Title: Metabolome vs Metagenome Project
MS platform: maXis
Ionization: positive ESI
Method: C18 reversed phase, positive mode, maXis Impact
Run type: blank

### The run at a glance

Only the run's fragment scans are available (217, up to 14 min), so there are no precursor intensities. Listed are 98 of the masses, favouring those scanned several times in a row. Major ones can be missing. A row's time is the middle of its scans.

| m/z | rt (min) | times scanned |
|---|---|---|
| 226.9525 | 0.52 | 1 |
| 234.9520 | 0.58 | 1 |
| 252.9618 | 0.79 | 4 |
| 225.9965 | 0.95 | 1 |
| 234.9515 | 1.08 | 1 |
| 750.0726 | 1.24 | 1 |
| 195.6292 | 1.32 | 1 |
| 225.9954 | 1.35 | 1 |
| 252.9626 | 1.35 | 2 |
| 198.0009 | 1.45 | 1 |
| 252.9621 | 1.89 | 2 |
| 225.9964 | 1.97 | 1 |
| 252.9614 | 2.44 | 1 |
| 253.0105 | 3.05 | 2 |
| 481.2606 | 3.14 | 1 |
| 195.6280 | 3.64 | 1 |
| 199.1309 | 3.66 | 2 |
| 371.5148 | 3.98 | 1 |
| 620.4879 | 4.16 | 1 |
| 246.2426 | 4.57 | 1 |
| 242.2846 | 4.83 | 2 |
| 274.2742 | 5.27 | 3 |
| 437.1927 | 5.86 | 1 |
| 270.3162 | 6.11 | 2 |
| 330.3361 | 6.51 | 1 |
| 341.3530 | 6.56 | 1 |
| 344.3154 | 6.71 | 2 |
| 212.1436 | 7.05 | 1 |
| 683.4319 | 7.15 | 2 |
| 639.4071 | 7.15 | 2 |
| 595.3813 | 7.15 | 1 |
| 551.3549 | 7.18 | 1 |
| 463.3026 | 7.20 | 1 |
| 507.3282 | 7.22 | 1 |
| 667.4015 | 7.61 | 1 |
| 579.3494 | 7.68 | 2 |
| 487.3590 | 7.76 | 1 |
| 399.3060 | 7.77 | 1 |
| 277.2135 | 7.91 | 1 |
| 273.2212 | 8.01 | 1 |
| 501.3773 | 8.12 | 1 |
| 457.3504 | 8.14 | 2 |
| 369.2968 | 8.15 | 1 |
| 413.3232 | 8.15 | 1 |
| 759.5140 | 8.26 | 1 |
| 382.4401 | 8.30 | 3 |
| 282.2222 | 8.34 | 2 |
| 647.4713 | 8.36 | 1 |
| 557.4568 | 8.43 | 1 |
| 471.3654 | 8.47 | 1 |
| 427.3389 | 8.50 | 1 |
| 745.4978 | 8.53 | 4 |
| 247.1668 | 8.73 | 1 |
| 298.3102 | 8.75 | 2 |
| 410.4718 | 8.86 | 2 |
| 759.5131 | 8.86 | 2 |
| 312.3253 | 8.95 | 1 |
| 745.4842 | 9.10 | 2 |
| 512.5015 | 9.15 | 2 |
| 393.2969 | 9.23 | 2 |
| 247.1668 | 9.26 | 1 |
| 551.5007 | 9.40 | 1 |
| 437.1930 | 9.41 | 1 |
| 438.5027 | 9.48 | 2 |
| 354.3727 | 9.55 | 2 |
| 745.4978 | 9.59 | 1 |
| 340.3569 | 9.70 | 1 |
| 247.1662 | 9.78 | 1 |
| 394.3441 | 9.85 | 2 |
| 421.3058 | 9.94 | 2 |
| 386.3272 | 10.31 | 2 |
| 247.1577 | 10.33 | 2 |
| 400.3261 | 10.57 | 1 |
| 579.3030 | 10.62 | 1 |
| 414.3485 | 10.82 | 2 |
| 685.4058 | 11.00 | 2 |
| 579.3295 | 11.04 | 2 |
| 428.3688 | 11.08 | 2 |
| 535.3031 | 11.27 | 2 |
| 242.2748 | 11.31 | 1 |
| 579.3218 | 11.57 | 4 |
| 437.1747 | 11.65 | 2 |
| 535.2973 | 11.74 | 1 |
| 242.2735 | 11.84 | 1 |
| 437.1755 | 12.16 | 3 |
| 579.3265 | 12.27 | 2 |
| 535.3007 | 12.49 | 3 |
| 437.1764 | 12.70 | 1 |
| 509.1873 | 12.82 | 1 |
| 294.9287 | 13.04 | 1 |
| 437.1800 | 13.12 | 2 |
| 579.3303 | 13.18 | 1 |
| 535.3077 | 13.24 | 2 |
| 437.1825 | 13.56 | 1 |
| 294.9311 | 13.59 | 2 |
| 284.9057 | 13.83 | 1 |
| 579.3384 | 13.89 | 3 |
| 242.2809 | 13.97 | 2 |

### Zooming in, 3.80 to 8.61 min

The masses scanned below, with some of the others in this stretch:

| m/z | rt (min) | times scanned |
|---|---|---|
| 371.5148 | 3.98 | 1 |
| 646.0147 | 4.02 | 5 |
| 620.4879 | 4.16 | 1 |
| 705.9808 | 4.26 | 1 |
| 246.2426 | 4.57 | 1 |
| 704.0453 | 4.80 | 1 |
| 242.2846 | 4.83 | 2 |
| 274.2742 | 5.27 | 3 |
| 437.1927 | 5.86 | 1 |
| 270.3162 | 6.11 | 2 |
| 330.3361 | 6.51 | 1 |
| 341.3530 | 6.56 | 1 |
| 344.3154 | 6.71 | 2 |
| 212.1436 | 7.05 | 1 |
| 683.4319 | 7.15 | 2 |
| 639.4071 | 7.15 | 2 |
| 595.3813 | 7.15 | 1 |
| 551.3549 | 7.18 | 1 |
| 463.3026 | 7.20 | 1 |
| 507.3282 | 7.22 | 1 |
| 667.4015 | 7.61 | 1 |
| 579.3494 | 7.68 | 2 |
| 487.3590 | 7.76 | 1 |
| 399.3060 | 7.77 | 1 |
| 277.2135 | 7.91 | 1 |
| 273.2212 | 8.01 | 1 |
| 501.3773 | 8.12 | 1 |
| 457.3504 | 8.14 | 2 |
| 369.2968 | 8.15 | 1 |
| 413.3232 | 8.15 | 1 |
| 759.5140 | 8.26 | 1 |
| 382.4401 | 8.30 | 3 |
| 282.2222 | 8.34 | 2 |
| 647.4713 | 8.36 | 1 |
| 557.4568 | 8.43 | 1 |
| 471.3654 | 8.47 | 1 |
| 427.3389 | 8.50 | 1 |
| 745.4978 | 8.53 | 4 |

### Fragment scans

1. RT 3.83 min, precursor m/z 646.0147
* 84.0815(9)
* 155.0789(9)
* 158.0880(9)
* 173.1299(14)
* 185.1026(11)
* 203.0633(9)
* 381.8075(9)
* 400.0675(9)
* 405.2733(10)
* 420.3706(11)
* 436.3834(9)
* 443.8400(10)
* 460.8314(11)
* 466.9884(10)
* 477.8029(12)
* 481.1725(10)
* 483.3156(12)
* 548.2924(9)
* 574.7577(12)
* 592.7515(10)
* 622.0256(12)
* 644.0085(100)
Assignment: Unknown.

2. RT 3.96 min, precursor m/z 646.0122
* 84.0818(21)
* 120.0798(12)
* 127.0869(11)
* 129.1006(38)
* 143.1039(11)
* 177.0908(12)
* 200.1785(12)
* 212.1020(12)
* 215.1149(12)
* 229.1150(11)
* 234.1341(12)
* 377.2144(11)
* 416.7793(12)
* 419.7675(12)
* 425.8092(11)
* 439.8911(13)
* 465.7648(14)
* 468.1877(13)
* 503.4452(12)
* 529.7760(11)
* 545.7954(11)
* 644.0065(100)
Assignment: Not annotated.

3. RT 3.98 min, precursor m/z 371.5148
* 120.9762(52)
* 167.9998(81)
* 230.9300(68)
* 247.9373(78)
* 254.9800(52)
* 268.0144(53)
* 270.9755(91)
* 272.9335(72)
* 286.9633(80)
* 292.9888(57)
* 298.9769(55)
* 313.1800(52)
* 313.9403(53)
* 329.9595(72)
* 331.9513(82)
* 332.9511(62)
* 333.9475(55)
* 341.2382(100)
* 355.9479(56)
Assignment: Likely inorganic or metal-containing ion. Confidence 0.65.

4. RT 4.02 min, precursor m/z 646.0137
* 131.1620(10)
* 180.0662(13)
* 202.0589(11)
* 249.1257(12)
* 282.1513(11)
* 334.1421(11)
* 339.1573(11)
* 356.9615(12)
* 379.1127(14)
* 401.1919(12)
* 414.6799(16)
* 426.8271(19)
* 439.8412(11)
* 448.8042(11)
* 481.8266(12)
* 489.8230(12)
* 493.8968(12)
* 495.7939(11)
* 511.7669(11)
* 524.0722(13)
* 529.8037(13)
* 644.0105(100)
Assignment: Not annotated.

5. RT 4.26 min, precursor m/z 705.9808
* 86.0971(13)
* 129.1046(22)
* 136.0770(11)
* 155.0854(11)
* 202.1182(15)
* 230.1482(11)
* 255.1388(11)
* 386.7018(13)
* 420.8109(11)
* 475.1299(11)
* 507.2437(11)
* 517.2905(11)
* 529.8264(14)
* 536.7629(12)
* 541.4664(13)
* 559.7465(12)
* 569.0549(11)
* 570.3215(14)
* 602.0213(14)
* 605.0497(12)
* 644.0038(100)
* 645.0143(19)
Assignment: Not annotated.

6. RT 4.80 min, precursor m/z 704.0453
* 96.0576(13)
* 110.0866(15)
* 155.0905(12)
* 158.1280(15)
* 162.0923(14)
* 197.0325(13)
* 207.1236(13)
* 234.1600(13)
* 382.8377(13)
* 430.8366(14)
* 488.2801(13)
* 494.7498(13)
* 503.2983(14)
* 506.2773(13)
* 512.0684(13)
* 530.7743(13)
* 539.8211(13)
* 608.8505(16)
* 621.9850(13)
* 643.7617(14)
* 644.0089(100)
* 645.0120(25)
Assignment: Unknown.

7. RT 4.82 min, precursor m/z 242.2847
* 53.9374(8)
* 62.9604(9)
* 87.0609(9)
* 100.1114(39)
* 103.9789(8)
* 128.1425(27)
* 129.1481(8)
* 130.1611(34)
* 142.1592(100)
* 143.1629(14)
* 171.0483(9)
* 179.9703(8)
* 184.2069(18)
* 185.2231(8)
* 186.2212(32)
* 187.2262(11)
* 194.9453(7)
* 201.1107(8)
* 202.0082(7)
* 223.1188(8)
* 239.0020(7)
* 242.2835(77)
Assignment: Ion formula C16H36N+; adduct and structure open. Confidence 0.98. Likely class: Organonitrogen compounds. This scan alone may not settle the call.
Annotated peaks: 242.2835 = C16H36N+ precursor; 186.2212 = C12H28N+ (loss of C4H8); 184.2069 = C12H26N+ (loss of C4H10); 142.1592 = C9H20N+; 128.1425 = C8H18N+; 100.1114 = C6H14N+

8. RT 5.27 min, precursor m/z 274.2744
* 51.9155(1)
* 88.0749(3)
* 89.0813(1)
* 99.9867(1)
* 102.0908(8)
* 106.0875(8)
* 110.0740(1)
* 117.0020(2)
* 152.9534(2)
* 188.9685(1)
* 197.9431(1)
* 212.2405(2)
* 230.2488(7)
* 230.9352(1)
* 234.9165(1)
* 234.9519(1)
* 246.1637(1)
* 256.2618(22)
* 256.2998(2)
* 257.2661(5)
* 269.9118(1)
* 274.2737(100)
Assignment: Ion formula C16H36NO2+; adduct and structure open. Confidence 0.99.
Annotated peaks: 274.2737 = C16H36NO2+ precursor; 256.2618 = C16H34NO+ (loss of H2O); 230.2488 = C14H32NO+ (loss of C2H4O); 102.0908 = C5H12NO+; 88.0749 = C4H10NO+

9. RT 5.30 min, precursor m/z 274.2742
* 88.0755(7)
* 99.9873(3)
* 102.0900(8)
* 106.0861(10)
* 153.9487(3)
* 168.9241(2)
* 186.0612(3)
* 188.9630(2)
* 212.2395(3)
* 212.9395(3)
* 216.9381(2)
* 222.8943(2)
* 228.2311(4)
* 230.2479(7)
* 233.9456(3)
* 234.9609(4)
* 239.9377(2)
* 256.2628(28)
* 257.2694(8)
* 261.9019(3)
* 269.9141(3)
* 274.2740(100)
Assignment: Ion formula C16H36NO2+; adduct and structure open. Confidence 0.99.
Annotated peaks: 274.2740 = C16H36NO2+ precursor; 256.2628 = C16H34NO+ (loss of H2O); 230.2479 = C14H32NO+ (loss of C2H4O); 228.2311 = C14H30NO+ (loss of C2H6O); 106.0861 = C4H12NO2+; 88.0755 = C4H10NO+

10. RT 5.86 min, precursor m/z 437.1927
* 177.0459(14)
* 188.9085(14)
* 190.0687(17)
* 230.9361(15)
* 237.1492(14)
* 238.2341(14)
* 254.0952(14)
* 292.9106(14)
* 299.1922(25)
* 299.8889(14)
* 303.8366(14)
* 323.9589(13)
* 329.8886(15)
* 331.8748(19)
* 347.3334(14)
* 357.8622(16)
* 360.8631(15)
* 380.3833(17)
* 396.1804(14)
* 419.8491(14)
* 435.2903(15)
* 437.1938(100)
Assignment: Best ion formula, uncertain: C24H30NaO6+. Another ion of the same compound would help confirm this. Much of the strong signal is not assigned to this ion.

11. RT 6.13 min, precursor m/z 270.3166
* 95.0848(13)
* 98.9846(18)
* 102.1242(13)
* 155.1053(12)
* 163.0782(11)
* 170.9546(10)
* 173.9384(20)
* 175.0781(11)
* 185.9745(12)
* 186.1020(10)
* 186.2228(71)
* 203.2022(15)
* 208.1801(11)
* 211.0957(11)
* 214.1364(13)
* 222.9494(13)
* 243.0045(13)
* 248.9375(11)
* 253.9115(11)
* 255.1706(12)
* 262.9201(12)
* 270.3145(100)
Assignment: Ion formula C18H40N+; adduct and structure open. This scan alone may not settle the call. Much of the strong signal is not assigned to this ion.

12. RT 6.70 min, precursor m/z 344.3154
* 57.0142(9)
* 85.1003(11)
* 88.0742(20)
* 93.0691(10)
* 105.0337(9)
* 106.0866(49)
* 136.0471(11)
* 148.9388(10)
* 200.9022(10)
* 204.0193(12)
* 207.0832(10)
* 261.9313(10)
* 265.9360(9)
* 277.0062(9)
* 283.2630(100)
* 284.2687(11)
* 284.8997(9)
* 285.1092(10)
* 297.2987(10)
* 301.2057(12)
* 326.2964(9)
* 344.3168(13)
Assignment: Ion formula C20H42NO3+; adduct and structure open. Confidence 0.95. Likely class: Fatty Acyls.
Annotated peaks: 344.3168 = C20H42NO3+ precursor; 283.2630 = C18H35O2+ (loss of C2H7NO); 106.0866 = C4H12NO2+; 93.0691 = C7H9+; 85.1003 = C6H13+
Structure candidates for C20H41NO3 [M+H]+, most likely first: N,N-bis(2-hydroxyethyl)hexadecanamide, CCCCCCCCCCCCCCCC(=O)N(CCO)CCO (0.38); 2-(2-aminoethoxy)ethyl hexadecanoate, CCCCCCCCCCCCCCCC(=O)OCCOCCN (0.04); something else (0.58)

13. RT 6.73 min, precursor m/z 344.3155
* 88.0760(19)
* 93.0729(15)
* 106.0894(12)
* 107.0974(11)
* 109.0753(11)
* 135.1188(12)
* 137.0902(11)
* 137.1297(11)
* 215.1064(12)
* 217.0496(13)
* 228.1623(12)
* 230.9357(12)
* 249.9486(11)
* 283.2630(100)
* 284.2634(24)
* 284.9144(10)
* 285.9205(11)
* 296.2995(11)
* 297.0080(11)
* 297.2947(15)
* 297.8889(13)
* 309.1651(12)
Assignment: Best ion formula, uncertain: C20H42NO3+. Much of the strong signal is not assigned to this ion.

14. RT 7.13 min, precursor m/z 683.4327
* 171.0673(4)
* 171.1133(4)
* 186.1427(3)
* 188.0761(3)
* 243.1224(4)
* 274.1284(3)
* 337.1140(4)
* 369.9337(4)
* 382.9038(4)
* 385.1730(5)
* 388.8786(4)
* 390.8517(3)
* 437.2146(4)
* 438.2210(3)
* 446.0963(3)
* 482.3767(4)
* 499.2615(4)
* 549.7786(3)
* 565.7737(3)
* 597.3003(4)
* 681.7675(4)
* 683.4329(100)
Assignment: Best ion formula, uncertain: C35H64NaO11+. Another ion of the same compound would help confirm this.

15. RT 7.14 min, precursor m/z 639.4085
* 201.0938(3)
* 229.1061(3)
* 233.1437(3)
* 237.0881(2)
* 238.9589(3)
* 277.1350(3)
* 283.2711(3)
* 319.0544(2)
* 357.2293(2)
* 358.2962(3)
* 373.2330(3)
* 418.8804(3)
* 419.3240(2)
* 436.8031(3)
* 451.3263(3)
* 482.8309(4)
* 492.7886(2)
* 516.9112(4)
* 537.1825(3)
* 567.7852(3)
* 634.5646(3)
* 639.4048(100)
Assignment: Ion formula C33H60NaO10+; adduct and structure open. Another ion of the same compound would help confirm this.

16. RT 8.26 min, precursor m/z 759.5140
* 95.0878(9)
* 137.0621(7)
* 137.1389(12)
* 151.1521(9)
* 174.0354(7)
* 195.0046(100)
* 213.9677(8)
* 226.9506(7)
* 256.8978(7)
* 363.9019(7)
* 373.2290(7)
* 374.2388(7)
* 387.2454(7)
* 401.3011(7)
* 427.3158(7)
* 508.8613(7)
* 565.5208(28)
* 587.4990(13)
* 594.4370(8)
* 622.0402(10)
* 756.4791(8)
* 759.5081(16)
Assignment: Ion C39H77NaO10P+, likely [M+Na]+ of C39H77O10P; structure open. Confidence 0.75. Likely class: Glycerophospholipids.
Annotated peaks: 759.5081 = C39H77NaO10P+ precursor; 565.5208 = C36H69O4+; 427.3158 = C21H48O6P+

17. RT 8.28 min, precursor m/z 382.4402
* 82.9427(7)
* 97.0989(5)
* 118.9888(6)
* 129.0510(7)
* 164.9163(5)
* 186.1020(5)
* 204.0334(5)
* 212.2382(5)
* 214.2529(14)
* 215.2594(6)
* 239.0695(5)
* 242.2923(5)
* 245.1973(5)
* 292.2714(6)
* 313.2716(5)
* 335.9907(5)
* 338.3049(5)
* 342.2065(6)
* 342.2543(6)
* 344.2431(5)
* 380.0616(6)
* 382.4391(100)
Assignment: Best ion formula, uncertain: C26H56N+.

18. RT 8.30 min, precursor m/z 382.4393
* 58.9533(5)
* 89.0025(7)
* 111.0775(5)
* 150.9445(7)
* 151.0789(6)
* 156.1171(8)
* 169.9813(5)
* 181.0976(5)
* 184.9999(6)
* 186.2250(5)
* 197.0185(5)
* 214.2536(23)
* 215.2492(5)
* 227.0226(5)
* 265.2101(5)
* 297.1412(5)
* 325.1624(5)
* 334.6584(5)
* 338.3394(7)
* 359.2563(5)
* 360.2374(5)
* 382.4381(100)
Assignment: Best ion formula, uncertain: C26H56N+. This scan alone may not settle the call.

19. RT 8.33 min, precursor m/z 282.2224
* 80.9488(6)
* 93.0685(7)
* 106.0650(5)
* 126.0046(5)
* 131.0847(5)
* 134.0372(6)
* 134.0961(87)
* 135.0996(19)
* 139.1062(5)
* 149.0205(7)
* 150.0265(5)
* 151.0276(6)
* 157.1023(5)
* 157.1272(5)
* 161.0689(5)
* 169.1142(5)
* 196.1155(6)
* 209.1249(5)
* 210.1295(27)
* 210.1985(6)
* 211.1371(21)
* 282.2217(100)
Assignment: [M+H]+ of C20H27N; a weak lead is DBDPA, CC(C)(C)c1ccc(Nc2ccc(C(C)(C)C)cc2)cc1 or something close to it. Confidence 0.58.
Annotated peaks: 282.2217 = C20H28N+ precursor; 134.0961 = C9H12N+; 131.0847 = C10H11+; 106.0650 = C7H8N+
Structure candidates for C20H27N [M+H]+, most likely first: DBDPA, CC(C)(C)c1ccc(Nc2ccc(C(C)(C)C)cc2)cc1 (0.34); N-phenyl-4-(2,4,4-trimethylpentan-2-yl)aniline, CC(C)(C)CC(C)(C)c1ccc(Nc2ccccc2)cc1 (0.16); something else (0.50)

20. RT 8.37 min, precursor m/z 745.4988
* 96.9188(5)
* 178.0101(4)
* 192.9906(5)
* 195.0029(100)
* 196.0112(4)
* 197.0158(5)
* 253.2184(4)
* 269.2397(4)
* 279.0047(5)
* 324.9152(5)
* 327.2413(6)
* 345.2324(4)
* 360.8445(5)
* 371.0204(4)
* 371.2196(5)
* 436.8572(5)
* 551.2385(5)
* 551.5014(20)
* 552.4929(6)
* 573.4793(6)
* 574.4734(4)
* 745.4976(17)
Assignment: Ion C38H75NaO10P+, likely [M+Na]+ of C38H75O10P; structure open. Confidence 0.90. Likely class: Glycerophospholipids.
Annotated peaks: 745.4976 = C38H75NaO10P+ precursor; 195.0029 = C3H9NaO6P+; 192.9906 = C5H6O6P+

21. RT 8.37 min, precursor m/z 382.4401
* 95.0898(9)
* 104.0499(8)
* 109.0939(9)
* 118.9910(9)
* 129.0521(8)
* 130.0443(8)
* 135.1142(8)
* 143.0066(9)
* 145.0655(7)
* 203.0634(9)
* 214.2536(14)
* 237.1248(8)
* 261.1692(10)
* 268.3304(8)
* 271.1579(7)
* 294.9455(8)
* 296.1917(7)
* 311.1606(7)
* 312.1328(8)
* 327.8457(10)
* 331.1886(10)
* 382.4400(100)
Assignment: Best ion formula, uncertain: C26H56N+.

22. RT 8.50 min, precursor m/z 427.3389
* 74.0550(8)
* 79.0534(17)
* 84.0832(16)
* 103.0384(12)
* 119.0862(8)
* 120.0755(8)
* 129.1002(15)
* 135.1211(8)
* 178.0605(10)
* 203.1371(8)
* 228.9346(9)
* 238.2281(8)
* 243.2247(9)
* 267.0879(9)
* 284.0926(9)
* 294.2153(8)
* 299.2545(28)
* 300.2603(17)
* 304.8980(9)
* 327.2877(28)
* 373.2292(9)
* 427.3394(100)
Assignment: Unknown.

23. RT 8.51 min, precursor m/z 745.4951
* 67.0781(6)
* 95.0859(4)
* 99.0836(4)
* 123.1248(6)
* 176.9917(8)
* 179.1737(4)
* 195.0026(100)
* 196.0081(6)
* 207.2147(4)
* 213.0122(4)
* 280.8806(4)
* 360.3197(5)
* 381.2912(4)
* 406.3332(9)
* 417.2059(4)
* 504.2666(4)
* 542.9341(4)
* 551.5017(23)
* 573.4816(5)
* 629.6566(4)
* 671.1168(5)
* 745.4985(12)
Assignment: Best ion formula, uncertain: C38H75NaO10P+.
Annotated peaks: 745.4985 = C38H75NaO10P+ precursor; 213.0122 = C3H11NaO7P+; 195.0026 = C3H9NaO6P+; 176.9917 = C3H7NaO5P+

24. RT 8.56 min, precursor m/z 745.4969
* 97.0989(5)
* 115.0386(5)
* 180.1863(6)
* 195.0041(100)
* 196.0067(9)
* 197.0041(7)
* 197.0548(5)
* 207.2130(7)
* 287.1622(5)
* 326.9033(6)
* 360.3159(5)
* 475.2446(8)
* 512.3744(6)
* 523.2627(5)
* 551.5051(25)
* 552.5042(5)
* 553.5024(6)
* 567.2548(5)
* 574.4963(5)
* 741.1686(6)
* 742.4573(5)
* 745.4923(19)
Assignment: Best ion formula, uncertain: C38H75NaO10P+.
Annotated peaks: 745.4923 = C38H75NaO10P+ precursor; 551.5051 = C35H67O4+; 523.2627 = C22H45NaO10P+; 475.2446 = C21H41NaO8P+; 115.0386 = C5H7O3+

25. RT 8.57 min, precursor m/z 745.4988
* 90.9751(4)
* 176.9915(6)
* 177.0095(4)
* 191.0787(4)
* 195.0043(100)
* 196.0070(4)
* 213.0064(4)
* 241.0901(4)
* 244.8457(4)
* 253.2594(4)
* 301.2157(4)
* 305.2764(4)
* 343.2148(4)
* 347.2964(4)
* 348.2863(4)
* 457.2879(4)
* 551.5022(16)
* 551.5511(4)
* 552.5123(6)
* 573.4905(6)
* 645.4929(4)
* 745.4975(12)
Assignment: Best ion formula, uncertain: C38H75NaO10P+.
Annotated peaks: 745.4975 = C38H75NaO10P+ precursor; 573.4905 = C37H65O4+; 176.9915 = C3H7NaO5P+

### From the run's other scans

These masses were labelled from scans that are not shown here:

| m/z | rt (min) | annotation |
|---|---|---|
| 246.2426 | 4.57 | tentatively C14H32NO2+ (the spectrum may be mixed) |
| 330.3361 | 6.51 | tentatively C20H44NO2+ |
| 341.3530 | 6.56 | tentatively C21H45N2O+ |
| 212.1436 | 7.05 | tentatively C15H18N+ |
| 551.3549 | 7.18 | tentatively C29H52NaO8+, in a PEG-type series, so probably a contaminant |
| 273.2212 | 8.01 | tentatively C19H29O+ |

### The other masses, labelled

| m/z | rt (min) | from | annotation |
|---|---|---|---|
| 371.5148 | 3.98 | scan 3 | probably an inorganic or metal-containing ion |
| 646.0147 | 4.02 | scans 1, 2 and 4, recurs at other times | unknown (perhaps background, or a peak's tail) |
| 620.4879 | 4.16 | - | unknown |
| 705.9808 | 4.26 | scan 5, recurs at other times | unknown (perhaps background, or a peak's tail) |
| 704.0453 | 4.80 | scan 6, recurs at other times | unknown (perhaps background, or a peak's tail) |
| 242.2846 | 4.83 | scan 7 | probably C16H36N+ |
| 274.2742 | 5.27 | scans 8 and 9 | C16H36NO2+ |
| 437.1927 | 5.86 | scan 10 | tentatively C24H30NaO6+ (the spectrum may be mixed) |
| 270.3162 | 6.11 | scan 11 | probably C18H40N+ (the spectrum may be mixed) |
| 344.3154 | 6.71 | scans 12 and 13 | C20H42NO3+ |
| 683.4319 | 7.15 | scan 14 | tentatively C35H64NaO11+, in a PEG-type series, so probably a contaminant |
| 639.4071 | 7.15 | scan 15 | probably C33H60NaO10+, in a PEG-type series, so probably a contaminant |
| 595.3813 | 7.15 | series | likely a PEG-type polymer or detergent, in a series with steps of C2H4O |
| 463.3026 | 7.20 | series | likely a PEG-type polymer or detergent, in a series with steps of C2H4O |
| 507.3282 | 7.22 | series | likely a PEG-type polymer or detergent, in a series with steps of C2H4O |
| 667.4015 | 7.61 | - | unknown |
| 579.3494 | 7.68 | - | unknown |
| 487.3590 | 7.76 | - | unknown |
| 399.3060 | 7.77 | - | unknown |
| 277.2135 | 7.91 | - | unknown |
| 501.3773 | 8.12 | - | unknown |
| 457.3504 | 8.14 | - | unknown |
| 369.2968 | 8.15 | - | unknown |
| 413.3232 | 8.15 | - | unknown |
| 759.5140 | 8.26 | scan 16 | probably C39H77O10P [M+Na]+ |
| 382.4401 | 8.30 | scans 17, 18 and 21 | tentatively C26H56N+ |
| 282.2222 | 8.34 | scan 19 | tentatively DBDPA or an isomer, C20H27N [M+H]+, usually a lab contaminant |
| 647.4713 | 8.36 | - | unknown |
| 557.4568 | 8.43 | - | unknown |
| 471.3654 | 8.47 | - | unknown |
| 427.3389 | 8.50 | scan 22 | unknown |
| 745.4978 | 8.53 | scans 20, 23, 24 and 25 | probably C38H75O10P [M+Na]+ |